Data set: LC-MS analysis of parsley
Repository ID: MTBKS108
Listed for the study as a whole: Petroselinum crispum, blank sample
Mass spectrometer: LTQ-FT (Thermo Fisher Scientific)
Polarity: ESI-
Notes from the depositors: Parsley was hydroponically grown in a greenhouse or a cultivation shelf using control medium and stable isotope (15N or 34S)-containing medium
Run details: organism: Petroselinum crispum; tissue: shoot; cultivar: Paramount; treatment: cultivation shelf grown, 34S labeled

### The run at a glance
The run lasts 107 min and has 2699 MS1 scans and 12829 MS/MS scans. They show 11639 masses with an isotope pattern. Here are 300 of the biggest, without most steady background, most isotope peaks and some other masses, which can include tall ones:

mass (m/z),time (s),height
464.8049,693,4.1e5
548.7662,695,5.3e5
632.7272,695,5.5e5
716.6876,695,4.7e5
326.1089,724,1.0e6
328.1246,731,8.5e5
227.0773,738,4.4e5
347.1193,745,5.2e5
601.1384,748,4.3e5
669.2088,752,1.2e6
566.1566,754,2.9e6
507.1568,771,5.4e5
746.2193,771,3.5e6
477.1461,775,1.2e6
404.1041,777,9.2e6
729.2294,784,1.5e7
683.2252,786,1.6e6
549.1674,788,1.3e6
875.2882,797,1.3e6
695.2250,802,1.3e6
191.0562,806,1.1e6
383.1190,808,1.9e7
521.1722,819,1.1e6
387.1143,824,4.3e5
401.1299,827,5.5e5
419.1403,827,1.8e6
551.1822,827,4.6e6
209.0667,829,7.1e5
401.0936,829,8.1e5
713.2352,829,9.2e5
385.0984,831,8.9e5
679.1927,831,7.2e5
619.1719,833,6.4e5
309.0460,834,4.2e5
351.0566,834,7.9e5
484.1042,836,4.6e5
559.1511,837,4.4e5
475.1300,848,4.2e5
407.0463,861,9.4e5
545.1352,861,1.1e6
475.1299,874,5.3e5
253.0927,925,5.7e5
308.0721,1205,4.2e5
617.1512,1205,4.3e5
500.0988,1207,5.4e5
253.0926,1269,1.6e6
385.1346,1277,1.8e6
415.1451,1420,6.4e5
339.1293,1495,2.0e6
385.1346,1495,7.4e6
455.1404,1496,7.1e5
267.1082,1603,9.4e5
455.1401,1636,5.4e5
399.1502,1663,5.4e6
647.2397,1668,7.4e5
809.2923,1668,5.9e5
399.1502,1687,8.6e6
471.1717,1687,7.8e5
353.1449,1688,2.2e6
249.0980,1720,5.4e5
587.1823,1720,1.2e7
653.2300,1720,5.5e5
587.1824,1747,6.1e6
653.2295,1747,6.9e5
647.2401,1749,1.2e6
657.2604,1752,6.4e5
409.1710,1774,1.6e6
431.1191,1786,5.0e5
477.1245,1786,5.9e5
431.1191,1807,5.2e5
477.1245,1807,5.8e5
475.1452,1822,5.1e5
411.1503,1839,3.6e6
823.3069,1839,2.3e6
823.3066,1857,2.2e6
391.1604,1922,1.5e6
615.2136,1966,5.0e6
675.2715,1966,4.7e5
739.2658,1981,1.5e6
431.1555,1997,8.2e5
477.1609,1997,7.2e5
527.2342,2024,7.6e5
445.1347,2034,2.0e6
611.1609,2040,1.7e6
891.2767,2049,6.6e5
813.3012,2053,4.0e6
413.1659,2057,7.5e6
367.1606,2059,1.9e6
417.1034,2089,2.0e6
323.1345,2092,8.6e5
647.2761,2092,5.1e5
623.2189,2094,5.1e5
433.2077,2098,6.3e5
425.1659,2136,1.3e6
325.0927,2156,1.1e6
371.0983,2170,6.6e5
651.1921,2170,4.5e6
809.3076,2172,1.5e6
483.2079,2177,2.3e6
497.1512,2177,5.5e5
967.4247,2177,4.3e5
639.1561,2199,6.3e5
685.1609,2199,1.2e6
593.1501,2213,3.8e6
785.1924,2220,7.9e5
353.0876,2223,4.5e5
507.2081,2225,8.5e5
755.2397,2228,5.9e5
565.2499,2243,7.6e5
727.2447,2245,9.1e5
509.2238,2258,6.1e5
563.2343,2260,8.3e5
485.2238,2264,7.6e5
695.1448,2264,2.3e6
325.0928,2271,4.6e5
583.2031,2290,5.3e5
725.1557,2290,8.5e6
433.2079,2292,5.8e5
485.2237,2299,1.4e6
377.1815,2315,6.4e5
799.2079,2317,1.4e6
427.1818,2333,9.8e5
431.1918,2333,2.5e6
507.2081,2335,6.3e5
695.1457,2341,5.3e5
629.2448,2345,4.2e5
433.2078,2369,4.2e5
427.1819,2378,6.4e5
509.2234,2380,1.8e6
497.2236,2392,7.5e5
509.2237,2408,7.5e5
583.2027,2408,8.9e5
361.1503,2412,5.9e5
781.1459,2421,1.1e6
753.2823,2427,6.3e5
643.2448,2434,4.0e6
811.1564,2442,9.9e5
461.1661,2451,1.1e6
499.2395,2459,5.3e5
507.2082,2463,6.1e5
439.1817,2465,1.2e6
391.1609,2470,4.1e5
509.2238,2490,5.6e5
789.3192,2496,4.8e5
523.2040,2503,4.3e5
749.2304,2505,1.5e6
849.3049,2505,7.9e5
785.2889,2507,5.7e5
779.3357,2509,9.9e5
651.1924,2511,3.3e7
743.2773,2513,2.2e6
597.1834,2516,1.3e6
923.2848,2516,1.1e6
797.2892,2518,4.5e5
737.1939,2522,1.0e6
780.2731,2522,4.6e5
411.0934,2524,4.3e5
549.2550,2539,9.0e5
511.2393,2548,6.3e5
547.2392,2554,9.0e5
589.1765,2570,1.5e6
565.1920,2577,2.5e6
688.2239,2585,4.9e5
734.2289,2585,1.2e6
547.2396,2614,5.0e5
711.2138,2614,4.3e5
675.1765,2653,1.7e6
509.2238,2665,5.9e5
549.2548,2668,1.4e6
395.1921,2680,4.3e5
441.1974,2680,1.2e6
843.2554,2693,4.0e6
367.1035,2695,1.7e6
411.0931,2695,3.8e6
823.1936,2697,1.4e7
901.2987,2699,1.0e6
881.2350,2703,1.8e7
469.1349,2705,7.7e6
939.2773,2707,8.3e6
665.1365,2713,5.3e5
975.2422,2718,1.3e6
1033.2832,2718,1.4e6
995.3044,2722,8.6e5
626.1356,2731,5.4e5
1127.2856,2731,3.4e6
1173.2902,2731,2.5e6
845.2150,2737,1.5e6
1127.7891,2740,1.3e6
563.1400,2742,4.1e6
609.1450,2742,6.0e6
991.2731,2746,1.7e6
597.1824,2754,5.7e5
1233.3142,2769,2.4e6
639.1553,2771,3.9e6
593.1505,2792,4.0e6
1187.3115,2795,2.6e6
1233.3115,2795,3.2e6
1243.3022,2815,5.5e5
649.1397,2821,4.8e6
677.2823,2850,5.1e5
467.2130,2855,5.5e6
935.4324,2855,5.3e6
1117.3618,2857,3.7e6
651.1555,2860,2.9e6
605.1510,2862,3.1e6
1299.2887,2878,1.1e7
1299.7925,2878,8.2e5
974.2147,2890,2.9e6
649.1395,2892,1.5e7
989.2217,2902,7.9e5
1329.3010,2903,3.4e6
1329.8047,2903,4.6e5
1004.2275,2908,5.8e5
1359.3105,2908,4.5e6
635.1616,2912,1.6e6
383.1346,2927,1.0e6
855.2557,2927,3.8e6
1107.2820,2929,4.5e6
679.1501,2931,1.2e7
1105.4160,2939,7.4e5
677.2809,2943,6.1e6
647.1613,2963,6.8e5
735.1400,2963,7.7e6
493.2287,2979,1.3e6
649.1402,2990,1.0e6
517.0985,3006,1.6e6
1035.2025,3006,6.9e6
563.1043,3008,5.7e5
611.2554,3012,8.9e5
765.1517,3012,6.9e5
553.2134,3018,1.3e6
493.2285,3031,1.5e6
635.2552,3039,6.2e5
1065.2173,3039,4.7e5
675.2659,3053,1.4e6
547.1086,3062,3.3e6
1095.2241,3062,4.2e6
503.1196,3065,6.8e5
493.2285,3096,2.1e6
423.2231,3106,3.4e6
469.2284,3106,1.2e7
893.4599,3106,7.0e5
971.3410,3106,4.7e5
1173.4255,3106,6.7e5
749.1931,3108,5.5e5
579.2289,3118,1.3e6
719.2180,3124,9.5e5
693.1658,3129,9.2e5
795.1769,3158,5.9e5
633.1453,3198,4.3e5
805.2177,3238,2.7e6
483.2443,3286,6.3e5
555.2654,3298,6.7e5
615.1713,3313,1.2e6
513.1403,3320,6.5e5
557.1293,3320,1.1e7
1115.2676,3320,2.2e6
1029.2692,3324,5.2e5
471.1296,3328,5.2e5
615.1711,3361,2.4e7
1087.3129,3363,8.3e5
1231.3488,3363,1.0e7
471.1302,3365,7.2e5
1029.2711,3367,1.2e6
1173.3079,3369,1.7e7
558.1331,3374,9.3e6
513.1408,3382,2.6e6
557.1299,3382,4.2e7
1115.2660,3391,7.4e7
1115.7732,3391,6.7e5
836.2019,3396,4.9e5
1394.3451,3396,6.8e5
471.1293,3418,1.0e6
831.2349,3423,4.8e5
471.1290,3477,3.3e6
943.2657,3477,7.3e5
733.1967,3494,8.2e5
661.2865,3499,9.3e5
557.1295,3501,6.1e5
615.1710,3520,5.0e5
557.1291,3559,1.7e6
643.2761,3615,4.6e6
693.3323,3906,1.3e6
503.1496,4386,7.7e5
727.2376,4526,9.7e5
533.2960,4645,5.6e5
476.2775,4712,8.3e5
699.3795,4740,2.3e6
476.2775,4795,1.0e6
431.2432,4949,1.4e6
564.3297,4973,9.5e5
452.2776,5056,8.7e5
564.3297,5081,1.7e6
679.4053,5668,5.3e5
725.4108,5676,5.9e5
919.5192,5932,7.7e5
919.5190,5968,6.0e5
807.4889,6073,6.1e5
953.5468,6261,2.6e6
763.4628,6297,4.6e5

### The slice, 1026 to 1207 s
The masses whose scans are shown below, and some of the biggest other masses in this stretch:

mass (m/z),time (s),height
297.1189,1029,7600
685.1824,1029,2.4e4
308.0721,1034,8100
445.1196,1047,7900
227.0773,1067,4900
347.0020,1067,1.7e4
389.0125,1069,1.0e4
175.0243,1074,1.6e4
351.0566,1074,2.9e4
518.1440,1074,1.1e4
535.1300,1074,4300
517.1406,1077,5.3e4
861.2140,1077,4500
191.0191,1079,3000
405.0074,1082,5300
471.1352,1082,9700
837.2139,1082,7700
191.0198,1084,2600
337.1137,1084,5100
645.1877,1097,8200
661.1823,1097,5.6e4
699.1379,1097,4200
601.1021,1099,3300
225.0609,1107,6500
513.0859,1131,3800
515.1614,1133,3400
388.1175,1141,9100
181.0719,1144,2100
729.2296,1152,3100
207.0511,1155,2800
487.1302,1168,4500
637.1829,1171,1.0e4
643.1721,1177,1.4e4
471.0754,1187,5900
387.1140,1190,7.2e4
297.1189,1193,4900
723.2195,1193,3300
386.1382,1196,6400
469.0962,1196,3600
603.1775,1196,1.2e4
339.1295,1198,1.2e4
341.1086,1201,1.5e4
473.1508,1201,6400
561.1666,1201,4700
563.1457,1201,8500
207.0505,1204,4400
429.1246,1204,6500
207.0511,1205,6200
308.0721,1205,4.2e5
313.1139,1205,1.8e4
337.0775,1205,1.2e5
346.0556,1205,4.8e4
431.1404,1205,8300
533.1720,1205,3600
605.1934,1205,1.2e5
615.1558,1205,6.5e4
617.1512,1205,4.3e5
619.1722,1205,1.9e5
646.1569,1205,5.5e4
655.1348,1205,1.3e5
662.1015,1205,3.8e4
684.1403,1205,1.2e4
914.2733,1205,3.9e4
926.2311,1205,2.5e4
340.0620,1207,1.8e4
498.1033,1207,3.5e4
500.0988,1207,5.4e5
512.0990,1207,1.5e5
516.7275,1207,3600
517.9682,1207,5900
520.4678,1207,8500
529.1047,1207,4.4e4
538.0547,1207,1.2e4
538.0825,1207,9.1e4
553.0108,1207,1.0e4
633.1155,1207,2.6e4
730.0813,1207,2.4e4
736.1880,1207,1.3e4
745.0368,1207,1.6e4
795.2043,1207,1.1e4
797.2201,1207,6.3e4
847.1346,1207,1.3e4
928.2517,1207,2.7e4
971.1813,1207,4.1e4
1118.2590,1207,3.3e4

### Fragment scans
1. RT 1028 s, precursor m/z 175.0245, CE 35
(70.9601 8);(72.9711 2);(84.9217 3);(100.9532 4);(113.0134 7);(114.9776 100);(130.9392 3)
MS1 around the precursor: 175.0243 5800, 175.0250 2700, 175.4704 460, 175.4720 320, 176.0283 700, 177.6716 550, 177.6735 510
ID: Reads as inorganic or metal-containing ion. This scan alone may not settle the call.

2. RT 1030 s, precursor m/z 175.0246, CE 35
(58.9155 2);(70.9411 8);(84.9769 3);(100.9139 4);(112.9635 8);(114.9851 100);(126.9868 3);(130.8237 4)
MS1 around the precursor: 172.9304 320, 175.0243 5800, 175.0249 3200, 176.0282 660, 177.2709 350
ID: Reads as inorganic or metal-containing ion.

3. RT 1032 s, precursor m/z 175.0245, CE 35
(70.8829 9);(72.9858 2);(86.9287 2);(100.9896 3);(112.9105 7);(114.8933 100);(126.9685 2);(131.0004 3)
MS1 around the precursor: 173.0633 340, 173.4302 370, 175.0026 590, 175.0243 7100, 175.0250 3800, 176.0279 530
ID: Reads as inorganic or metal-containing ion. This scan alone may not settle the call.

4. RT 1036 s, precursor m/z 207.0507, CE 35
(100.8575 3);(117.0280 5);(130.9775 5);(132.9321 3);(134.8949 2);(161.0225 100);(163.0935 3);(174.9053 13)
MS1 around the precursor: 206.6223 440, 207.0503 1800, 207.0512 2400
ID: Best ion formula, uncertain: C7H11O7-. Another ion of the same compound would help confirm this. Much of the strong signal is not assigned to this ion.

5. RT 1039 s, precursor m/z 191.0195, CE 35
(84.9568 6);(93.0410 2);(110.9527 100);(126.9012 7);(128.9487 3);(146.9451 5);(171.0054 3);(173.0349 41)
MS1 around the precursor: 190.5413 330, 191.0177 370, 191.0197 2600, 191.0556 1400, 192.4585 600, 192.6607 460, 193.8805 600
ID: Best ion formula, uncertain: C6H7O7-. Much of the strong signal is not assigned to this ion.

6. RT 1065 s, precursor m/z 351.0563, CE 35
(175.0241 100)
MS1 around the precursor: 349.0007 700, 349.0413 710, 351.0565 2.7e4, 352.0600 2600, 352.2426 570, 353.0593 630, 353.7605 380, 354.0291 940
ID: Best ion formula, uncertain: C12H15O12-.
Peak assignments: m/z 175.0241 C6H7O6-

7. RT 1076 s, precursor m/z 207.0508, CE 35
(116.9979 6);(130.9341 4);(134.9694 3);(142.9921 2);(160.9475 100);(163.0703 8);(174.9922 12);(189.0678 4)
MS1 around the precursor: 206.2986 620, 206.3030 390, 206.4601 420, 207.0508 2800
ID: Best ion formula, uncertain: C7H11O7-. Another ion of the same compound would help confirm this. Much of the strong signal is not assigned to this ion.

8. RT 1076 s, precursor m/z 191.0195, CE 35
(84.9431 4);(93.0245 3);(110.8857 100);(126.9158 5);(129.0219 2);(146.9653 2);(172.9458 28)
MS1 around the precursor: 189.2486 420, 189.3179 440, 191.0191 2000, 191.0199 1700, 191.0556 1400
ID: Best ion formula, uncertain: C6H7O7-. This scan alone may not settle the call. Much of the strong signal is not assigned to this ion. The spectrum may be mixed.

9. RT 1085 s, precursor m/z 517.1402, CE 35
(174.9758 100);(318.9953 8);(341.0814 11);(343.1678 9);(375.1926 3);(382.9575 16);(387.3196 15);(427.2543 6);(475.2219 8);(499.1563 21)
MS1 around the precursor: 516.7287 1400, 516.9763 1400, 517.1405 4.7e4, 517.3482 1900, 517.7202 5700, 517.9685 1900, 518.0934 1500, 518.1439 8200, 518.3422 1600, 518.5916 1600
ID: Tentative formulas, best first: C23H25N4O8S-, score 0.11.

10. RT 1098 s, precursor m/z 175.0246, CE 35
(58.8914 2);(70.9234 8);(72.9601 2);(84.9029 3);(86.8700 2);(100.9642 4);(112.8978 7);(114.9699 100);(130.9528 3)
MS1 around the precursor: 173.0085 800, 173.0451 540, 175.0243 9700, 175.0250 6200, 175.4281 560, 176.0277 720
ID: This mass peaks at the same time as that of scan 6, whose fragments include this mass, so it may be a piece broken off in the ion source. Going by this scan only: The ion is C6H7O6-. This scan alone may not settle the call. Much of the strong signal is not assigned to this ion.

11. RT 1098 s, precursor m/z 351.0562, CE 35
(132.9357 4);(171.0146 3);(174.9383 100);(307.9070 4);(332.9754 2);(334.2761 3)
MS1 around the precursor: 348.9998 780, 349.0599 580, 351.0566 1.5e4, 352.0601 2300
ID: Reads as inorganic or metal-containing ion.

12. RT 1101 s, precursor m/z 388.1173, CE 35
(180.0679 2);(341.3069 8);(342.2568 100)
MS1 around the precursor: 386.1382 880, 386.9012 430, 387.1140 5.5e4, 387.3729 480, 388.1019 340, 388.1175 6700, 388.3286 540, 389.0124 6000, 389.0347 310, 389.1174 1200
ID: Best ion formula, uncertain: C13H23O13-. What was isolated is the M+1 isotope of that ion.

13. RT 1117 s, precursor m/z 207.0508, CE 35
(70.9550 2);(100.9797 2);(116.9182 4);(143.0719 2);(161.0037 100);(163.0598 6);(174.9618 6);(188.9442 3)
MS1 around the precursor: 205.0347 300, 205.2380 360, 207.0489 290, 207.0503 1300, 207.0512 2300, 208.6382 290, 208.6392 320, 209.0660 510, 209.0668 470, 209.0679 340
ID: The ion is C7H11O7-. This scan alone may not settle the call. Much of the strong signal is not assigned to this ion.

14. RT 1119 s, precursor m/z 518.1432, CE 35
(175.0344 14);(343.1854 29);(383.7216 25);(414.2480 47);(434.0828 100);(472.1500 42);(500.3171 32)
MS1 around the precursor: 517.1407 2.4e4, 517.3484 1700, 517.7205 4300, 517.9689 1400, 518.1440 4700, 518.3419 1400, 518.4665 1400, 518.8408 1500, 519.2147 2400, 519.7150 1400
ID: Best ion formula, uncertain: C18H29O17-. What was isolated is the M+1 isotope of that ion. The spectrum may be mixed.

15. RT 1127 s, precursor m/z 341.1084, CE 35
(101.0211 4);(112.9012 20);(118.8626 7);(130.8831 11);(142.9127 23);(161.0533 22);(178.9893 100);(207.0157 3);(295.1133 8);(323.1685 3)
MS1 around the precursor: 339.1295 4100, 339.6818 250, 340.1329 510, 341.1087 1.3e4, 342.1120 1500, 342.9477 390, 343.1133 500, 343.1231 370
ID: The ion is C12H21O11-. This scan alone may not settle the call. Much of the strong signal is not assigned to this ion.

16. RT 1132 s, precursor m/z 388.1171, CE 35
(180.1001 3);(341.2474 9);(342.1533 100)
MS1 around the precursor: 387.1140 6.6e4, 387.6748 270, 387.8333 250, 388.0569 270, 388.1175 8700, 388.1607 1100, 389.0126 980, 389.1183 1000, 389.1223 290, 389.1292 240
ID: Best ion formula, uncertain: C13H23O13-. What was isolated is the M+1 isotope of that ion.

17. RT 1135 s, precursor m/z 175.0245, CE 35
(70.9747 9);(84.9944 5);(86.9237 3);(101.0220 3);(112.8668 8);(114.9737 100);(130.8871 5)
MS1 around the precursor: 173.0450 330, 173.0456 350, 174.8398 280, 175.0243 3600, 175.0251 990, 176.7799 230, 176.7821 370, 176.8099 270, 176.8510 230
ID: This mass peaks at the same time as that of scan 6, which has this ion among its fragments, so it may be a piece formed before the scan. From this scan alone: Best ion formula, uncertain: C6H7O6-. This scan alone may not settle the call. Much of the strong signal is not assigned to this ion.

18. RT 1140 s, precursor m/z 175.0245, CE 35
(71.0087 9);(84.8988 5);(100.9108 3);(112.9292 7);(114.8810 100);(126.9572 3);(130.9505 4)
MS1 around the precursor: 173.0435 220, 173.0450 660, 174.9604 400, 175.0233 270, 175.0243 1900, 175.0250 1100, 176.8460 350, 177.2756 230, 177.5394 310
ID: This mass peaks at the same time as that of scan 6, which has this ion among its fragments, so it may be a piece broken off in the ion source. Without that clue: Best ion formula, uncertain: C6H7O6-. This scan alone may not settle the call. Much of the strong signal is not assigned to this ion.

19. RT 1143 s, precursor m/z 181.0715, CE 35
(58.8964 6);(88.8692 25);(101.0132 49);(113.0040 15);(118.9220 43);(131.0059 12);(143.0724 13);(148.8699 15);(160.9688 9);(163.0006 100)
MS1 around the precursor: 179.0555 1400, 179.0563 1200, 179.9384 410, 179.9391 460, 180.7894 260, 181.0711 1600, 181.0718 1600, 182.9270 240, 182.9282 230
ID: The ion is C6H13O6-. This scan alone may not settle the call. Much of the strong signal is not assigned to this ion. The spectrum may be mixed.

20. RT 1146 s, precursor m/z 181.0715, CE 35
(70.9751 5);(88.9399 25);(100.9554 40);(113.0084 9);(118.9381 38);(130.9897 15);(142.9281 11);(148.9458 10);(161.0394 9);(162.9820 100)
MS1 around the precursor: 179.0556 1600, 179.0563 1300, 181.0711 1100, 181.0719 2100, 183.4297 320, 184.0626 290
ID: Best ion formula, uncertain: C6H13O6-. Much of the strong signal is not assigned to this ion.

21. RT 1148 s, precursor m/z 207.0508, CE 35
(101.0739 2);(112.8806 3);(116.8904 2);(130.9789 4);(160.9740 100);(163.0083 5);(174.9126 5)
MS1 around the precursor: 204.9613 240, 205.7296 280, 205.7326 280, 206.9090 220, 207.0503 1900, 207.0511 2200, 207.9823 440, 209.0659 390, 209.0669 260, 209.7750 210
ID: Best ion formula, uncertain: C7H11O7-. Another ion of the same compound would help confirm this. Much of the strong signal is not assigned to this ion.

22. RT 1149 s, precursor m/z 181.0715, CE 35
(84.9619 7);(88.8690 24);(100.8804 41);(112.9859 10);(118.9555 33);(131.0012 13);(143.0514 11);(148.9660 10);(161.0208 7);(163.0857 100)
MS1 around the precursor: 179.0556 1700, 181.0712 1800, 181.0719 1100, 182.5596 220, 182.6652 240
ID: Best ion formula, uncertain: C6H13O6-. Much of the strong signal is not assigned to this ion.

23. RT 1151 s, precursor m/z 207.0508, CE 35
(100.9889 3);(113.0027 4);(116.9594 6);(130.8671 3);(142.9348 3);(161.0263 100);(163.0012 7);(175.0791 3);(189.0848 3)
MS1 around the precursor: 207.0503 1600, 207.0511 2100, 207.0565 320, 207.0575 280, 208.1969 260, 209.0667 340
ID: Best ion formula, uncertain: C7H11O7-. Another ion of the same compound would help confirm this. Much of the strong signal is not assigned to this ion. The spectrum may be mixed.

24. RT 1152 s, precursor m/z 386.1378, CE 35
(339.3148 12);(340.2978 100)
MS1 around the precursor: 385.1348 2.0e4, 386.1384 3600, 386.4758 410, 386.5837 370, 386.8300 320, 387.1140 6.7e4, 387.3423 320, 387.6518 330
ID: Best ion formula, uncertain: C14H25O12-. What was isolated is the M+1 isotope of that ion.

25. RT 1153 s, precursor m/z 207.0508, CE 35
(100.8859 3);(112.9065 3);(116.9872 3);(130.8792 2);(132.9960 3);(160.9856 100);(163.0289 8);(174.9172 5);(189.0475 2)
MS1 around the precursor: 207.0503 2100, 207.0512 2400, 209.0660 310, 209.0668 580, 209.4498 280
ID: Best ion formula, uncertain: C7H11O7-. Much of the strong signal is not assigned to this ion.

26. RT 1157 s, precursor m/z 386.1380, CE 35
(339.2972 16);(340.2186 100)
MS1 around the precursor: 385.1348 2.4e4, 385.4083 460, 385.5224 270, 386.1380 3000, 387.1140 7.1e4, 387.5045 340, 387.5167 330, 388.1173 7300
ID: Best ion formula, uncertain: C14H25O12-. What was isolated is the M+1 isotope of that ion.

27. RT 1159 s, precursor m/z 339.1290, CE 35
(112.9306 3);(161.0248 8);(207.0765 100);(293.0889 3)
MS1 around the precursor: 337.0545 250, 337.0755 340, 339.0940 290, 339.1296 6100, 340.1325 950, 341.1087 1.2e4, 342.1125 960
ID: Best ion formula, uncertain: C13H23O10-. Another ion of the same compound would help confirm this. Much of the strong signal is not assigned to this ion.

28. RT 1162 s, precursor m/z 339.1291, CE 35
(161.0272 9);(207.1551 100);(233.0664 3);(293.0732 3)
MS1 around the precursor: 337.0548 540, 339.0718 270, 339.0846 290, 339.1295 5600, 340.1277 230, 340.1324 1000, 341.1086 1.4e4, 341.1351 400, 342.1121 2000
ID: Best ion formula, uncertain: C13H23O10-. Another ion of the same compound would help confirm this. Much of the strong signal is not assigned to this ion.

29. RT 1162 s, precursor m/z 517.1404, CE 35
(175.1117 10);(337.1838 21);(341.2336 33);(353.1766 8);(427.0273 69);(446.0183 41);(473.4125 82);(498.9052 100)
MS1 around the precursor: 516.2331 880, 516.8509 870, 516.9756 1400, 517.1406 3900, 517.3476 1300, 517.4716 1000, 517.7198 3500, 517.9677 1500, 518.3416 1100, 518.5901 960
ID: Best ion formula, uncertain: C18H29O17-. This scan alone may not settle the call. Much of the strong signal is not assigned to this ion. The spectrum may be mixed.

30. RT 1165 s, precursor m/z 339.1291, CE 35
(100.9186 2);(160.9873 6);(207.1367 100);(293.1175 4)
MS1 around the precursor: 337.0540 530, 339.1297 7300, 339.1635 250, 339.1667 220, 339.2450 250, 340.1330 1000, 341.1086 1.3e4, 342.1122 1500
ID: Best ion formula, uncertain: C13H23O10-. Another ion of the same compound would help confirm this. Much of the strong signal is not assigned to this ion.

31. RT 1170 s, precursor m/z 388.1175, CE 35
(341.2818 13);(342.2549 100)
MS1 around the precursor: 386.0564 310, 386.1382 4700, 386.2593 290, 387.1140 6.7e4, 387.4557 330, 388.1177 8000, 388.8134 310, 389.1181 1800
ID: Best ion formula, uncertain: C13H23O13-. What was isolated is the M+1 isotope of that ion.

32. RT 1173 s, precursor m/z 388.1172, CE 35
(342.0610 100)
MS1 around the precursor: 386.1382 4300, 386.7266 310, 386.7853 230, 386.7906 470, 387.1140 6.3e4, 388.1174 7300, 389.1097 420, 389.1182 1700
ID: Best ion formula, uncertain: C13H23O13-. What was isolated is the M+1 isotope of that ion.

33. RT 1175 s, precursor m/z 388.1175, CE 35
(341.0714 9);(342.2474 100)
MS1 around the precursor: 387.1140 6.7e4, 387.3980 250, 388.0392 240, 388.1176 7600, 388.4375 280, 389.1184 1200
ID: Best ion formula, uncertain: C13H23O13-. What was isolated is the M+1 isotope of that ion.

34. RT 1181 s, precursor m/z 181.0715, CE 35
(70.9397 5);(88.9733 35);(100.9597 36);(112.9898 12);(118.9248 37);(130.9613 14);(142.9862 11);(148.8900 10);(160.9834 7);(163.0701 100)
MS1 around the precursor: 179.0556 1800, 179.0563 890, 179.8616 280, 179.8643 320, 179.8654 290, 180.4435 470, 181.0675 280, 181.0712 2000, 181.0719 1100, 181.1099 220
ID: Best ion formula, uncertain: C6H13O6-. Much of the strong signal is not assigned to this ion. The spectrum may be mixed.

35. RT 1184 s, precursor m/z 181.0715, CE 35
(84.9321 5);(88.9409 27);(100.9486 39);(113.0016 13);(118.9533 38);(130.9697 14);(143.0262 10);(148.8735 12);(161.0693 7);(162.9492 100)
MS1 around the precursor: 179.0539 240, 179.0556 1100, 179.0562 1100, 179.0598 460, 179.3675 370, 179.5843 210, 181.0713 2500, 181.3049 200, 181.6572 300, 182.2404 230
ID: The ion is C6H13O6-. This scan alone may not settle the call. Much of the strong signal is not assigned to this ion.

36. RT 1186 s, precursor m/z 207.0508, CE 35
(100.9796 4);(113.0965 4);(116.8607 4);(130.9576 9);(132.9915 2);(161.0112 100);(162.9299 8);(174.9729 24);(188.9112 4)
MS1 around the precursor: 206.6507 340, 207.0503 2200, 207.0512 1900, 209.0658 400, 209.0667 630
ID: The ion is C7H11O7-. Another ion of the same compound would help confirm this. Much of the strong signal is not assigned to this ion. The spectrum may be mixed.

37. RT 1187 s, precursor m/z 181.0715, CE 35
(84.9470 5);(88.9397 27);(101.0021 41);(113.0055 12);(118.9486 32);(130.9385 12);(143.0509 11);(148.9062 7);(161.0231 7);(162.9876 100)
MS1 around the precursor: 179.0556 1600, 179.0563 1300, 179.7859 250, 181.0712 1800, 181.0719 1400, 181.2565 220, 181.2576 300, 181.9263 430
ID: The ion is C6H13O6-. This scan alone may not settle the call. Much of the strong signal is not assigned to this ion. The spectrum may be mixed.

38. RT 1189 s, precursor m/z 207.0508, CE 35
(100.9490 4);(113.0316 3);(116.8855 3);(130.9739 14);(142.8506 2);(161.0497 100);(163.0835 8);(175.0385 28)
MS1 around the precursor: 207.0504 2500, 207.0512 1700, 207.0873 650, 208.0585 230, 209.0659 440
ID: Best ion formula, uncertain: C7H11O7-. This scan alone may not settle the call. Much of the strong signal is not assigned to this ion.

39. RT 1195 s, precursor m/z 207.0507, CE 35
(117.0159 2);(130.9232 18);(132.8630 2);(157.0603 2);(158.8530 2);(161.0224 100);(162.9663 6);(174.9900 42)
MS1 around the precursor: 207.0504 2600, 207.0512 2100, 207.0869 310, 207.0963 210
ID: Best ion formula, uncertain: C7H11O7-. Much of the strong signal is not assigned to this ion. The spectrum may be mixed.

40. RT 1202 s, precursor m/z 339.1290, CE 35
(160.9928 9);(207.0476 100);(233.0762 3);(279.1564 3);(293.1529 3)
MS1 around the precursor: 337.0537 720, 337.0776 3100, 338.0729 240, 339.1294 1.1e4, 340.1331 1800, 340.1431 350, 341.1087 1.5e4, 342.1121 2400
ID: Tentative formulas, best first: C18H19N4OS-, score 0.32.

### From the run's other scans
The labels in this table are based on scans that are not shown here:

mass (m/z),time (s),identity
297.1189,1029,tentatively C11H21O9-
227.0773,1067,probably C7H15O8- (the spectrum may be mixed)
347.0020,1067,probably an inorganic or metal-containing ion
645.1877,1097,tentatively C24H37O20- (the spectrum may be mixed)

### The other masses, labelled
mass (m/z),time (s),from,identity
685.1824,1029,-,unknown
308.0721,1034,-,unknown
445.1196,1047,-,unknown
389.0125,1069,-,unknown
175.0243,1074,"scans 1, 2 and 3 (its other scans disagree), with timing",probably an in-source fragment of the molecule that gives 351.0566 (tentatively C12H15O12-)
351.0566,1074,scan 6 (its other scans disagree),tentatively C12H15O12-
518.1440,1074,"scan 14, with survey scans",probably an isotope peak of 517.1406
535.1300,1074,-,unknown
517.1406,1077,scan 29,tentatively C18H29O17- (the spectrum may be mixed)
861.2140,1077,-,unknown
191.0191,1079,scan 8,tentatively C6H7O7- (the spectrum may be mixed)
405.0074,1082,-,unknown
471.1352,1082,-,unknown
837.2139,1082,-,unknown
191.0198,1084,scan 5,tentatively C6H7O7- (the spectrum may be mixed)
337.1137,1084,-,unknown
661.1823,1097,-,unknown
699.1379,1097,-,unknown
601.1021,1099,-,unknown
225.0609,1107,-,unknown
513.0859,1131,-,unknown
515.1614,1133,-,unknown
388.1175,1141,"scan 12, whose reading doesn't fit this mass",unknown
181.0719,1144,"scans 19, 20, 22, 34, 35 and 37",probably C6H13O6- (the spectrum may be mixed)
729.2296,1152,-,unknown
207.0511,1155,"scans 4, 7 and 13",tentatively C7H11O7- (the spectrum may be mixed)
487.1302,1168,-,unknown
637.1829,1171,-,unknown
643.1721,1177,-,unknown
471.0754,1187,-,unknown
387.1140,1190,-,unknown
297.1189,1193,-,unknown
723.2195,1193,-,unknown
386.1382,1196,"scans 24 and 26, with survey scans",probably an isotope peak of 385.1348
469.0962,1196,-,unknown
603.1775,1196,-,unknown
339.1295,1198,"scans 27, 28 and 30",tentatively C13H23O10- (the spectrum may be mixed)
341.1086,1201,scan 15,probably C12H21O11- (the spectrum may be mixed)
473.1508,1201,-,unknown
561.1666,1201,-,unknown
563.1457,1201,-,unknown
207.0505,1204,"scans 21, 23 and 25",tentatively C7H11O7- (the spectrum may be mixed)
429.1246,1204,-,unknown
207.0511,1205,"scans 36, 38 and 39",probably C7H11O7- (the spectrum may be mixed)
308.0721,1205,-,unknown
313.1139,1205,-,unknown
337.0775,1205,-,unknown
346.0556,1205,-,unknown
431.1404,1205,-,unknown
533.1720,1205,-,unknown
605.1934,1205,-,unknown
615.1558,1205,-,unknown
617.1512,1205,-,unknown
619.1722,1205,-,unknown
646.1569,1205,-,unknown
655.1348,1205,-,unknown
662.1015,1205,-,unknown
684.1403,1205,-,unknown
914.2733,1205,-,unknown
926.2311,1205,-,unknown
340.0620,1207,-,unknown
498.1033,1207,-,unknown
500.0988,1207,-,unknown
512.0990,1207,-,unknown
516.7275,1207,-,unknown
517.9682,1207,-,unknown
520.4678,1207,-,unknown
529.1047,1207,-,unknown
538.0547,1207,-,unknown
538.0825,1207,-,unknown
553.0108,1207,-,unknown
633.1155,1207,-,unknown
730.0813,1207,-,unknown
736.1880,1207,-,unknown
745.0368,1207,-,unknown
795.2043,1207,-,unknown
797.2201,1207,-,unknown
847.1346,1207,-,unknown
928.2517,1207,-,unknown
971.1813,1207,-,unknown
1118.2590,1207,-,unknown